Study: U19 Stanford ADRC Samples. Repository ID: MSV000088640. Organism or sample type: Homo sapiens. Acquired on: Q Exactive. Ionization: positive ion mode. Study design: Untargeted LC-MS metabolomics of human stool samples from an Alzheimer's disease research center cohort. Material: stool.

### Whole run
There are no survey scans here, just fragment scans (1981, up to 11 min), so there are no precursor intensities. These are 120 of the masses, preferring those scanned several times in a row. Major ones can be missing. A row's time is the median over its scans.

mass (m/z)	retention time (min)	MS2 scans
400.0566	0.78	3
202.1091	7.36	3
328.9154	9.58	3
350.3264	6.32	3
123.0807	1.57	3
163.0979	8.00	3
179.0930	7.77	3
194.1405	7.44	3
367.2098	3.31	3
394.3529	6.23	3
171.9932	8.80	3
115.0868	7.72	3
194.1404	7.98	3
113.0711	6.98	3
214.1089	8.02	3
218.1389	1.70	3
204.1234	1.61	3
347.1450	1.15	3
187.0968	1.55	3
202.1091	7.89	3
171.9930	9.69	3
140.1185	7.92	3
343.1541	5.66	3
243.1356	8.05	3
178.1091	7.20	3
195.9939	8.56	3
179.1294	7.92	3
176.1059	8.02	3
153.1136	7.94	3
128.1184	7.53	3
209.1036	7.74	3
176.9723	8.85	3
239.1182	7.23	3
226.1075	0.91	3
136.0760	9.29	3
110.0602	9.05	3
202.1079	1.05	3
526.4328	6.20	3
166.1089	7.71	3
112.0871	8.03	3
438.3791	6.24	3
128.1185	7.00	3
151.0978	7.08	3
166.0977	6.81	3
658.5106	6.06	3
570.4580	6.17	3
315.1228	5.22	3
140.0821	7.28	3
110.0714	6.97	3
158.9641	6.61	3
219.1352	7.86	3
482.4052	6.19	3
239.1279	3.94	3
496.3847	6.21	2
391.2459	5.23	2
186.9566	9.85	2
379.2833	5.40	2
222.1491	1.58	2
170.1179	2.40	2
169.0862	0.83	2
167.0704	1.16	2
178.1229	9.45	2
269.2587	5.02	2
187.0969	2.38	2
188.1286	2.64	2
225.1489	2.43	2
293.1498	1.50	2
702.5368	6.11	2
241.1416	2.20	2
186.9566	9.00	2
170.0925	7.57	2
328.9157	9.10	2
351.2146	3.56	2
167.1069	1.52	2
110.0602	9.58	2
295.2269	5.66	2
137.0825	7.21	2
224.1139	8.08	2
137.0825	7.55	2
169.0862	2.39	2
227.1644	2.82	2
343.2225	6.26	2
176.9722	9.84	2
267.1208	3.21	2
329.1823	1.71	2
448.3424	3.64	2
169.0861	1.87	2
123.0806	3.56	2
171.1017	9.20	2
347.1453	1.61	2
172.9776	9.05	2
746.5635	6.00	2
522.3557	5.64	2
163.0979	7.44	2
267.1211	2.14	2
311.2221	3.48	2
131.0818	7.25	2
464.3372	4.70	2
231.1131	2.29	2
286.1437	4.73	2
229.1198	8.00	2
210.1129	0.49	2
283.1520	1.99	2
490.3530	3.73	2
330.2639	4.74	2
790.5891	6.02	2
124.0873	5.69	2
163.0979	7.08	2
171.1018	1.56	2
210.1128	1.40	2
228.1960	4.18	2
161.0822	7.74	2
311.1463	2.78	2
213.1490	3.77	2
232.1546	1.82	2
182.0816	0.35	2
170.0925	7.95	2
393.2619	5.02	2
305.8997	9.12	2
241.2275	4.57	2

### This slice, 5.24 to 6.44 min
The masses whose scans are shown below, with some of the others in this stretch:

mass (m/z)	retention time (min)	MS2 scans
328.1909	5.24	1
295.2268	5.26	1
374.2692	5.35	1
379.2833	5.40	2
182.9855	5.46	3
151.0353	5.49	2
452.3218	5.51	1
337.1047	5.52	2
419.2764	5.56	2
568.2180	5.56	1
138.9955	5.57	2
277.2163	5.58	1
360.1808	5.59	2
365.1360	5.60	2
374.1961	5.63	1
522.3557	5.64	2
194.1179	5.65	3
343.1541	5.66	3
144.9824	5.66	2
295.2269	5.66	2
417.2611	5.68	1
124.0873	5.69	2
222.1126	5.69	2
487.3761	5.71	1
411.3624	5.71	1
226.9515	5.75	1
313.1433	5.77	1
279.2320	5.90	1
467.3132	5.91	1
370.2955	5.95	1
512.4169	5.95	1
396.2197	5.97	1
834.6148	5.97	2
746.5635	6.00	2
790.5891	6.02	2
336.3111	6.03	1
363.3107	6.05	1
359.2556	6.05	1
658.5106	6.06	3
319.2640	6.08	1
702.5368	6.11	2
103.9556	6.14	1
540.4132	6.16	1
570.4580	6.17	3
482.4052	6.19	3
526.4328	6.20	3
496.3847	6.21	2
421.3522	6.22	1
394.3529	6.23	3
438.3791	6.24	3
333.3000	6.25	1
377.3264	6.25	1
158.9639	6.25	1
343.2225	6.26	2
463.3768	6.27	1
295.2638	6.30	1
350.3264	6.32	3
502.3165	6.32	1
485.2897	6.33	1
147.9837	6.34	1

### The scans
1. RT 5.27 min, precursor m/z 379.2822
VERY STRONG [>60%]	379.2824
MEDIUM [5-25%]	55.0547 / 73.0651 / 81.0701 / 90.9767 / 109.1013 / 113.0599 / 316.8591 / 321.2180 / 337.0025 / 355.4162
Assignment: A weak lead: MG 18:1, C21H40O4, [M+Na]+. (p = 0.52).
Fragment ions: 379.2824 C21H40NaO4+ (precursor) | 113.0599 C6H9O2+ | 109.1013 C8H13+ | 81.0701 C6H9+ | 73.0651 C4H9O+ | 55.0547 C4H7+

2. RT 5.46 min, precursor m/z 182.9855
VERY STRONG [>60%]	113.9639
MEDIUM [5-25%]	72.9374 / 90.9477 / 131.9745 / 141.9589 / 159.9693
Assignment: Likely inorganic or metal-containing ion. (p = 0.80)

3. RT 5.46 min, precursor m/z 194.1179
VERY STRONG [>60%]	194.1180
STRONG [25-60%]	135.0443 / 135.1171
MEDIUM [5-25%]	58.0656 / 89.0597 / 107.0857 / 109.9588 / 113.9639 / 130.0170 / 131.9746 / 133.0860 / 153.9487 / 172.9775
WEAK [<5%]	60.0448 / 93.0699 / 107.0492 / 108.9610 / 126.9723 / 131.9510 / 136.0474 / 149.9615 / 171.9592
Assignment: Best ion formula, uncertain: C11H16NO2+. (p = 0.52).
Fragment ions: 194.1180 C11H16NO2+ (precursor) | 135.1171 C10H15+ | 135.0443 C8H7O2+ | 107.0857 C8H11+ | 107.0492 C7H7O+ | 93.0699 C7H9+ | 60.0448 C2H6NO+ | 58.0656 C3H8N+
Structure candidates, most likely first: (4-carboxyphenyl)methyl-trimethylazanium, C[N+](C)(C)Cc1ccc(C(=O)O)cc1 as [M]+, p=0.25 | 1,3-Benzodioxolylbutanamine, CCC(N)Cc1ccc2c(c1)OCO2 as [M+H]+, p=0.08 | not listed, p=0.67

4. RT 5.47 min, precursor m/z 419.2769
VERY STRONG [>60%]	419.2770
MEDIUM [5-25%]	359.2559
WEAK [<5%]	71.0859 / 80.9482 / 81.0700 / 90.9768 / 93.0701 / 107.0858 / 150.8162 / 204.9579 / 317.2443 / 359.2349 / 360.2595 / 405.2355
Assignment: Ion C23H40NaO5+, likely [M+Na]+ of C23H40O5; structure open. (p = 0.93).
Fragment ions: 419.2770 C23H40NaO5+ (precursor) | 359.2559 C21H36NaO3+ | 317.2443 C19H34NaO2+ | 107.0858 C8H11+ | 93.0701 C7H9+ | 81.0700 C6H9+ | 71.0859 C5H11+
Structure candidates for C23H40O5 [M+Na]+, most likely first: CCCCCC=CCC=CCCCCCCCC(=O)C(O)C(O)COC(C)=O, p=0.04 | C=CCCCCCCCC(OC(C)=O)C1CC(OC(C)=O)C(CCCCC)O1, p=0.03 | CC(=O)OCC(O)CC(=O)CCCCCCCC=CCC=CCCCCCO (in silico), p=0.03 | not listed, p=0.90

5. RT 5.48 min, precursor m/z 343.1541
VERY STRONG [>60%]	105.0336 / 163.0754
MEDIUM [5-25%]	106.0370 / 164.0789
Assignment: Tentatively Di(propylene glycol) dibenzoate, CC(COCC(C)OC(=O)c1ccccc1)OC(=O)c1ccccc1 (C20H22O5, [M+H]+). (p = 0.61). Class: Benzene and substituted derivatives.
Fragment ions: 163.0754 C10H11O2+ | 105.0336 C7H5O+
Structure candidates for C20H22O5 [M+H]+, most likely first: Di(propylene glycol) dibenzoate, CC(COCC(C)OC(=O)c1ccccc1)OC(=O)c1ccccc1, p=0.61 | 2-(2-benzoyloxypropoxy)propyl benzoate, CC(COC(=O)c1ccccc1)OCC(C)OC(=O)c1ccccc1, p=0.11 | 3-(3-benzoyloxypropoxy)propyl benzoate, O=C(OCCCOCCCOC(=O)c1ccccc1)c1ccccc1, p=0.10 | 2-(1-benzoyloxypropan-2-yloxy)propyl benzoate, CC(COC(=O)c1ccccc1)OC(C)COC(=O)c1ccccc1, p=0.09 | not listed, p=0.09

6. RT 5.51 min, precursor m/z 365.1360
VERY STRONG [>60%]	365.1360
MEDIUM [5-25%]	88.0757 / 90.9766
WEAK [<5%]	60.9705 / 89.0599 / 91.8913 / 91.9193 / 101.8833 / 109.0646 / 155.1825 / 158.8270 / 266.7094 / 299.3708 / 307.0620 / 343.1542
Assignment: Elutes with scan 5, and together they fit one molecule, C20H22O5, as [M+H]+ there and [M+Na]+ here. The ion is then C20H22NaO5+.

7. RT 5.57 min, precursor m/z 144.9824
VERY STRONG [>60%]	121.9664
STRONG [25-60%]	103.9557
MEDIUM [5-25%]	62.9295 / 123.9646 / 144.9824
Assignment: Likely inorganic or metal-containing ion. (p = 0.80)

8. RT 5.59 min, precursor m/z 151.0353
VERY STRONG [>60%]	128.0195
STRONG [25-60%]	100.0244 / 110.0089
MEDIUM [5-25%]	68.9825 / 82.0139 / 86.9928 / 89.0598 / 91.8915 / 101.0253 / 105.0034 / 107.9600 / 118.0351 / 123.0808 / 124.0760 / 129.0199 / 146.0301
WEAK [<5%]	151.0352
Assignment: Probably not a sample metabolite as such: magnesium adduct ion, MgC5H7N2O2+. (p = 0.79)

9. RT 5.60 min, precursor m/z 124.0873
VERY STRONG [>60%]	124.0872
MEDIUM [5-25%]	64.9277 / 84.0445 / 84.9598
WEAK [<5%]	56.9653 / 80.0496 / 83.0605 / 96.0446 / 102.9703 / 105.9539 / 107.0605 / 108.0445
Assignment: Best ion formula, uncertain: C6H10N3+. The call may need more than this one scan.

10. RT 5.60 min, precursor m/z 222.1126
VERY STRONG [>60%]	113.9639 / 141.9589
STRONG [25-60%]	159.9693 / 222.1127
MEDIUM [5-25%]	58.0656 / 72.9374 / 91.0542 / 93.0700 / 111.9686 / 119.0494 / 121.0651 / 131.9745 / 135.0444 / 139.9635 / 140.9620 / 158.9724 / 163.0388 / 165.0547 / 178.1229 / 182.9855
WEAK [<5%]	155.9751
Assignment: Best ion formula, uncertain: C12H16NO3+. Much of the strong signal is not assigned to this ion.

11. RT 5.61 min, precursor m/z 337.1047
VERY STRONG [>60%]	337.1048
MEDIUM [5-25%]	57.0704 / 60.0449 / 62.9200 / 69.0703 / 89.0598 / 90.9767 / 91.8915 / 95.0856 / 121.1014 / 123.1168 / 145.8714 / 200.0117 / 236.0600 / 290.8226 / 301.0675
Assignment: Best ion formula, uncertain: C18H18NaO5+. A better scan would help confirm this.

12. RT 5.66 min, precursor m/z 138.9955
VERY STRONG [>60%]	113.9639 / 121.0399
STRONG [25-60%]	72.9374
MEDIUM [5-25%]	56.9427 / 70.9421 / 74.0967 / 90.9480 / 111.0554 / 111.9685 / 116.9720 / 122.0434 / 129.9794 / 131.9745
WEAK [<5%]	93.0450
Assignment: Likely inorganic or metal-containing ion. (p = 0.80)

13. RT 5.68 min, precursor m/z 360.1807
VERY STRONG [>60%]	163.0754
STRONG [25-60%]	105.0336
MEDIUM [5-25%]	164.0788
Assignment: Appears at about the same time as scan 5, and the two masses fit one molecule, C20H22O5, as [M+H]+ there and [M+NH4]+ here. Tentatively Di(propylene glycol) dibenzoate, CC(COCC(C)OC(=O)c1ccccc1)OC(=O)c1ccccc1 (C20H22O5, [M+NH4]+). (p = 0.63).
Fragment ions: 163.0754 C10H11O2+ | 105.0336 C7H5O+
Structure candidates for C20H22O5 [M+NH4]+, most likely first: Di(propylene glycol) dibenzoate, CC(COCC(C)OC(=O)c1ccccc1)OC(=O)c1ccccc1, p=0.63 | 2-(2-benzoyloxypropoxy)propyl benzoate, CC(COC(=O)c1ccccc1)OCC(C)OC(=O)c1ccccc1, p=0.14 | 2-(1-benzoyloxypropan-2-yloxy)propyl benzoate, CC(COC(=O)c1ccccc1)OC(C)COC(=O)c1ccccc1, p=0.06 | 3-(3-benzoyloxypropoxy)propyl benzoate, O=C(OCCCOCCCOC(=O)c1ccccc1)c1ccccc1, p=0.04 | not listed, p=0.13

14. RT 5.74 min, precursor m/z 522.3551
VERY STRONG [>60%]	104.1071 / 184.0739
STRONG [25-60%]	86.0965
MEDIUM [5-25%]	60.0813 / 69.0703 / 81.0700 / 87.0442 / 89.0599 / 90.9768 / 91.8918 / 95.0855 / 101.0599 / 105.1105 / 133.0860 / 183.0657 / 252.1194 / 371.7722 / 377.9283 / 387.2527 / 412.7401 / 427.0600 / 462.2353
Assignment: lysophosphatidylcholine; LPC 18:1; C26H52NO7P; [M+H]+.
Fragment ions: 387.2527 C17H40O7P+ | 184.0739 C5H15NO4P+ | 183.0657 C9H11O4+ | 104.1071 C5H14NO+ | 101.0599 C5H9O2+ | 95.0855 C7H11+ | 87.0442 C4H7O2+ | 86.0965 C5H12N+ | 81.0700 C6H9+ | 69.0703 C5H9+ | 60.0813 C3H10N+

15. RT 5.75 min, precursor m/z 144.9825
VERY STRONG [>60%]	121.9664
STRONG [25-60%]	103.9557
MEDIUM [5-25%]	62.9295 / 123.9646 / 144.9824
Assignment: Likely inorganic or metal-containing ion. (p = 0.80)

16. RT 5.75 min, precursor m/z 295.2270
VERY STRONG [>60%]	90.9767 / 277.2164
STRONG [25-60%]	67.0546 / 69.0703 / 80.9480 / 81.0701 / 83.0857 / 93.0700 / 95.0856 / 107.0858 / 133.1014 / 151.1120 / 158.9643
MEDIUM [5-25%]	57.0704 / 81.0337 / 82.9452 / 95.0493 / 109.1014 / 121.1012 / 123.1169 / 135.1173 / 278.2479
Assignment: Ion C18H31O3+, likely [M+H]+ of C18H30O3; structure open. (p = 0.74).
Fragment ions: 277.2164 C18H29O2+ | 151.1120 C10H15O+ | 135.1173 C10H15+ | 133.1014 C10H13+ | 123.1169 C9H15+ | 121.1012 C9H13+ | 109.1014 C8H13+ | 107.0858 C8H11+ | 95.0856 C7H11+ | 95.0493 C6H7O+ | 93.0700 C7H9+ | 83.0857 C6H11+ | 81.0701 C6H9+ | 81.0337 C5H5O+ | 69.0703 C5H9+ | 67.0546 C5H7+ | 57.0704 C4H9+

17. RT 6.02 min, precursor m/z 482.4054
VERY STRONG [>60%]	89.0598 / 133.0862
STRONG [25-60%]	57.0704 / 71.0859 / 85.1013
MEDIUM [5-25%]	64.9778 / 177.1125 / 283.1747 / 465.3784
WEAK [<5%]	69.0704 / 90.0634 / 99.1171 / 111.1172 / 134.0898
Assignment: Ion C25H56NO7+, likely [M+NH4]+ of C25H52O7; structure open. (p = 0.99). Class: Organooxygen compounds.
Fragment ions: 465.3784 C25H53O7+ | 283.1747 C12H27O7+ | 111.1172 C8H15+ | 99.1171 C7H15+ | 85.1013 C6H13+ | 71.0859 C5H11+ | 69.0704 C5H9+ | 57.0704 C4H9+

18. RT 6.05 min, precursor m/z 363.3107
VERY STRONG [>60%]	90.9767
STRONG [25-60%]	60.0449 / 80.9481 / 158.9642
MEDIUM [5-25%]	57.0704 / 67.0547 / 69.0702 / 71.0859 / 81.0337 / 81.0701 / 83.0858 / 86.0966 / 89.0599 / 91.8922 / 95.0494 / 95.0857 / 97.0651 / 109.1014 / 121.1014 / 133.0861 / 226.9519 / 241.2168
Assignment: By mass alone: 133.0861 C6H13O3+, 121.1014 C9H13+, 109.1014 C8H13+, 97.0651 C6H9O+, 95.0857 C7H11+, 95.0494 C6H7O+, 89.0599 C4H9O2+, 86.0966 C5H12N+, 83.0858 C6H11+, 81.0701 C6H9+, 81.0337 C5H5O+, 71.0859 C5H11+, 69.0702 C5H9+, 67.0547 C5H7+, 60.0449 C2H6NO+, 57.0704 C4H9+. Commonly read as 89.0599 (polyethylene glycol unit), though other structures fit.

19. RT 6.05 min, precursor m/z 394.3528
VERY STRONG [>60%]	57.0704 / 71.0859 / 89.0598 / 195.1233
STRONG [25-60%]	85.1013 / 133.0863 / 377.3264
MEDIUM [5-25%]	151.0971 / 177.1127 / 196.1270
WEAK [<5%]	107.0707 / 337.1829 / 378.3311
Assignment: Ion C21H48NO5+, likely [M+NH4]+ of C21H44O5; structure open. (p = 0.98). Class: Organooxygen compounds.
Fragment ions: 377.3264 C21H45O5+ | 195.1233 C8H19O5+ | 151.0971 C6H15O4+ | 107.0707 C4H11O3+ | 85.1013 C6H13+ | 71.0859 C5H11+ | 57.0704 C4H9+

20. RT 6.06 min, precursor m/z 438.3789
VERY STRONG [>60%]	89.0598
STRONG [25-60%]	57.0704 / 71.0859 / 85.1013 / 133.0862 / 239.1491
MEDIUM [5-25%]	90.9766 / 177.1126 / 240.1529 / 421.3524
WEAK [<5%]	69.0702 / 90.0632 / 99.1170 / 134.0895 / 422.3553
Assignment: Ion C23H52NO6+, likely [M+NH4]+ of C23H48O6; structure open. (p = 0.98). Class: Organooxygen compounds.
Fragment ions: 421.3524 C23H49O6+ | 239.1491 C10H23O6+ | 99.1170 C7H15+ | 85.1013 C6H13+ | 71.0859 C5H11+ | 69.0702 C5H9+ | 57.0704 C4H9+

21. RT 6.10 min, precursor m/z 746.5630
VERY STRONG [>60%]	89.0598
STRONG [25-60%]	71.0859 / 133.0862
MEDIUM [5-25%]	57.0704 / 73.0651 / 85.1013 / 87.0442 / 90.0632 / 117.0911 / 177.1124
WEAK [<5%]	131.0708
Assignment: Ion C37H80NO13+, likely [M+NH4]+ of C37H76O13; structure open. (p = 0.98). Class: Organooxygen compounds.
Fragment ions: 177.1124 C8H17O4+ | 133.0862 C6H13O3+ | 131.0708 C6H11O3+ | 117.0911 C6H13O2+ | 89.0598 C4H9O2+ | 87.0442 C4H7O2+ | 85.1013 C6H13+ | 73.0651 C4H9O+ | 71.0859 C5H11+ | 57.0704 C4H9+

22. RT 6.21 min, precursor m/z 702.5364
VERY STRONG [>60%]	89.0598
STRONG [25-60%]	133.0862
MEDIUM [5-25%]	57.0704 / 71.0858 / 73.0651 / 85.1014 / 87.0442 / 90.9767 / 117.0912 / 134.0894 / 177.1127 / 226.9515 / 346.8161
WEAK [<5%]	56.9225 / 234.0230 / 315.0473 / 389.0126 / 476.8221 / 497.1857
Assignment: Ion C35H76NO12+, likely [M+NH4]+ of C35H72O12; structure open. (p = 0.93). Class: Organooxygen compounds.
Fragment ions: 177.1127 C8H17O4+ | 133.0862 C6H13O3+ | 117.0912 C6H13O2+ | 89.0598 C4H9O2+ | 87.0442 C4H7O2+ | 85.1014 C6H13+ | 73.0651 C4H9O+ | 71.0858 C5H11+ | 57.0704 C4H9+

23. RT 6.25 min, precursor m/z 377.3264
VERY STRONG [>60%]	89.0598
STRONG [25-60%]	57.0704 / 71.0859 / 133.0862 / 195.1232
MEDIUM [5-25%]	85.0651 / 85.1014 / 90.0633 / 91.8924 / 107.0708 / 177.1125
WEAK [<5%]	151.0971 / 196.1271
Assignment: Comes out with scan 19, and together they fit one molecule, C21H44O5, as [M+NH4]+ there and [M+H]+ here. [M+H]+ of C21H44O5; a weak lead is 2-[2-[2-(2-tridecoxyethoxy)ethoxy]ethoxy]ethanol, CCCCCCCCCCCCCOCCOCCOCCOCCO or something close to it. (p = 0.57). Class: Organooxygen compounds.
Fragment ions: 195.1232 C8H19O5+ | 151.0971 C6H15O4+ | 107.0708 C4H11O3+ | 85.1014 C6H13+ | 85.0651 C5H9O+ | 71.0859 C5H11+ | 57.0704 C4H9+

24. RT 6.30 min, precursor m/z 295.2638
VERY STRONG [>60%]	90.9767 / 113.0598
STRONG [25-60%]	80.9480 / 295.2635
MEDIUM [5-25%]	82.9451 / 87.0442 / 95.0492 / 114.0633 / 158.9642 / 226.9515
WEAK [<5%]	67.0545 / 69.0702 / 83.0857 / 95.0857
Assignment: Best ion formula, uncertain: C19H35O2+.

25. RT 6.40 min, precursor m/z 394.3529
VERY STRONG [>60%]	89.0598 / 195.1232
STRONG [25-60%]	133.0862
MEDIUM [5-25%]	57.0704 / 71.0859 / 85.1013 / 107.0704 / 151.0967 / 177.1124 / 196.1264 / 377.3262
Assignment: Comes out with scan 23, and the two masses fit one molecule, C21H44O5, as [M+H]+ there and [M+NH4]+ here. The ion is then C21H48NO5+.
Fragment ions: 377.3262 C21H45O5+ | 195.1232 C8H19O5+ | 151.0967 C6H15O4+ | 107.0704 C4H11O3+ | 85.1013 C6H13+ | 71.0859 C5H11+ | 57.0704 C4H9+

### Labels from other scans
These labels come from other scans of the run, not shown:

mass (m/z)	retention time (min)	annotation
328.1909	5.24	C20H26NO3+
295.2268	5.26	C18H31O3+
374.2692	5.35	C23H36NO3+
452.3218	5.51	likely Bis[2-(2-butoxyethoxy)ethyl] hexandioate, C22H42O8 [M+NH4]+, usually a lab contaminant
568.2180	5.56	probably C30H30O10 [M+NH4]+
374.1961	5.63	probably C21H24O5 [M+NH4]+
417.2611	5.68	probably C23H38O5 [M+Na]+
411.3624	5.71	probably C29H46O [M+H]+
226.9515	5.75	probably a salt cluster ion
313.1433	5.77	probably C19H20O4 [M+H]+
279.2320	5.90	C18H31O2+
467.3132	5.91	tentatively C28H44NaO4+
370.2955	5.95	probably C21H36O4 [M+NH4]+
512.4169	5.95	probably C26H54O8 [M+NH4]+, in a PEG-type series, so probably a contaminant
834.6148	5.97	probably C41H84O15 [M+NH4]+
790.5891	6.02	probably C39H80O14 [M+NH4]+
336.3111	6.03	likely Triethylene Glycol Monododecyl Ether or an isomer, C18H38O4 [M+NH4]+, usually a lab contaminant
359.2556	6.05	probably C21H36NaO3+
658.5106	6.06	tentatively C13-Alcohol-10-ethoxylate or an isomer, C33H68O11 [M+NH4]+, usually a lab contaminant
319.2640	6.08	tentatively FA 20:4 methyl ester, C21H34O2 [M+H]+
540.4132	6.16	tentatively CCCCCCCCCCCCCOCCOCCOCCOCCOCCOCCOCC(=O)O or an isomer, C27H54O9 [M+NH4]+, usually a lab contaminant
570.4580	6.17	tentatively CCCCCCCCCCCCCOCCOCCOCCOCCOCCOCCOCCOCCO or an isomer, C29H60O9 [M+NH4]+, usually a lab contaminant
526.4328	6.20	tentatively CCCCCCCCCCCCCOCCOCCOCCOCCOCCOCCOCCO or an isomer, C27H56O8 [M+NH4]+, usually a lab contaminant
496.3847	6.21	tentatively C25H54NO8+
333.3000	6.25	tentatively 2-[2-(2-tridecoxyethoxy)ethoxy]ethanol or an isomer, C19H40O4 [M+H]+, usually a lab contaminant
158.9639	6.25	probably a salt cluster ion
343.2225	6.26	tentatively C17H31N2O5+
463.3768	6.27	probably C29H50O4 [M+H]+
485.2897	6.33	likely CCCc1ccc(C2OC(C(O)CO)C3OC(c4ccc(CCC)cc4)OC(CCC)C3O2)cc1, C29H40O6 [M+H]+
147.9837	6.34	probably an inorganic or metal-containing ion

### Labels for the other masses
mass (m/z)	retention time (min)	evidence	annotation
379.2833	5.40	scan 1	tentatively MG 18:1, C21H40O4 [M+Na]+
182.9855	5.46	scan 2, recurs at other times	probably an inorganic or metal-containing ion (perhaps background, or a peak's tail)
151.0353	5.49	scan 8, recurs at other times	probably a magnesium adduct ion (perhaps background, or a peak's tail)
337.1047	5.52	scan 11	tentatively C18H18NaO5+
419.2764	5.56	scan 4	probably C23H40O5 [M+Na]+
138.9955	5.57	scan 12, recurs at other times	probably an inorganic or metal-containing ion (perhaps background, or a peak's tail)
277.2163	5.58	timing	probably [M+H-H2O]+ of the molecule that gives 295.2269 (C18H30O3)
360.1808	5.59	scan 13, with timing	probably [M+NH4]+ of the molecule that gives 343.1541 (tentatively Di(propylene glycol) dibenzoate), usually a lab contaminant
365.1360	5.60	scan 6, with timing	probably [M+Na]+ of the molecule that gives 343.1541 (tentatively Di(propylene glycol) dibenzoate), usually a lab contaminant
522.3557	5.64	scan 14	LPC 18:1, C26H52NO7P [M+H]+
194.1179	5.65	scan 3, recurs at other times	tentatively C11H16NO2+ (perhaps background, or a peak's tail)
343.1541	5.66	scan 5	tentatively Di(propylene glycol) dibenzoate, C20H22O5 [M+H]+, usually a lab contaminant
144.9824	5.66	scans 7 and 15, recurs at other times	probably an inorganic or metal-containing ion (perhaps background, or a peak's tail)
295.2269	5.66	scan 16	probably C18H30O3 [M+H]+
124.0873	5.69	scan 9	tentatively C6H10N3+
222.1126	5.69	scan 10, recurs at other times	tentatively C12H16NO3+ (the spectrum may be mixed) (perhaps background, or a peak's tail)
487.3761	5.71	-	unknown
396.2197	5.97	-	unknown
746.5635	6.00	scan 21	probably C37H76O13 [M+NH4]+
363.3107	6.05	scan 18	unknown
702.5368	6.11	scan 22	probably C35H72O12 [M+NH4]+
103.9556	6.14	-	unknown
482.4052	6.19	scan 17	probably C25H52O7 [M+NH4]+, in a PEG-type series, so probably a contaminant
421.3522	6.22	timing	probably [M+H]+ of the molecule that gives 438.3791 (C23H48O6), in a PEG-type series, so probably a contaminant
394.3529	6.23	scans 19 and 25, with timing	probably [M+NH4]+ of the molecule that gives 377.3264 (C21H44O5), usually a lab contaminant
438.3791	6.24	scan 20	probably C23H48O6 [M+NH4]+, in a PEG-type series, so probably a contaminant
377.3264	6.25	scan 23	tentatively 2-[2-[2-(2-tridecoxyethoxy)ethoxy]ethoxy]ethanol or an isomer, C21H44O5 [M+H]+, usually a lab contaminant
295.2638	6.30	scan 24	tentatively C19H35O2+
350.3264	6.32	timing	probably [M+NH4]+ of the molecule that gives 333.3000 (tentatively 2-[2-(2-tridecoxyethoxy)ethoxy]ethanol or an isomer), usually a lab contaminant
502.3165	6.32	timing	probably [M+NH4]+ of the molecule that gives 485.2897 (C29H40O6)

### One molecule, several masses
- At 5.66 min, 3 masses probably come from one molecule, tentatively Di(propylene glycol) dibenzoate (C20H22O5), usually a lab contaminant: 343.1541 [M+H]+, 365.1360 [M+Na]+ and 360.1808 [M+NH4]+.
- At 5.66 min, 2 masses probably come from one molecule, C18H30O3: 295.2269 [M+H]+ and 277.2163 [M+H-H2O]+.
- At 6.24 min, 2 masses probably come from one molecule, C23H48O6, in a PEG-type series, so probably a contaminant: 438.3791 [M+NH4]+ and 421.3522 [M+H]+.
- At 6.25 min, 2 masses probably come from one molecule, tentatively 2-[2-(2-tridecoxyethoxy)ethoxy]ethanol or an isomer (C19H40O4), usually a lab contaminant: 333.3000 [M+H]+ and 350.3264 [M+NH4]+.
- At 6.25 min, 2 masses probably come from one molecule, tentatively 2-[2-[2-(2-tridecoxyethoxy)ethoxy]ethoxy]ethanol or an isomer (C21H44O5), usually a lab contaminant: 377.3264 [M+H]+ and 394.3529 [M+NH4]+.
- At 6.33 min, 2 masses probably come from one molecule, likely CCCc1ccc(C2OC(C(O)CO)C3OC(c4ccc(CCC)cc4)OC(CCC)C3O2)cc1 (C29H40O6): 485.2897 [M+H]+ and 502.3165 [M+NH4]+.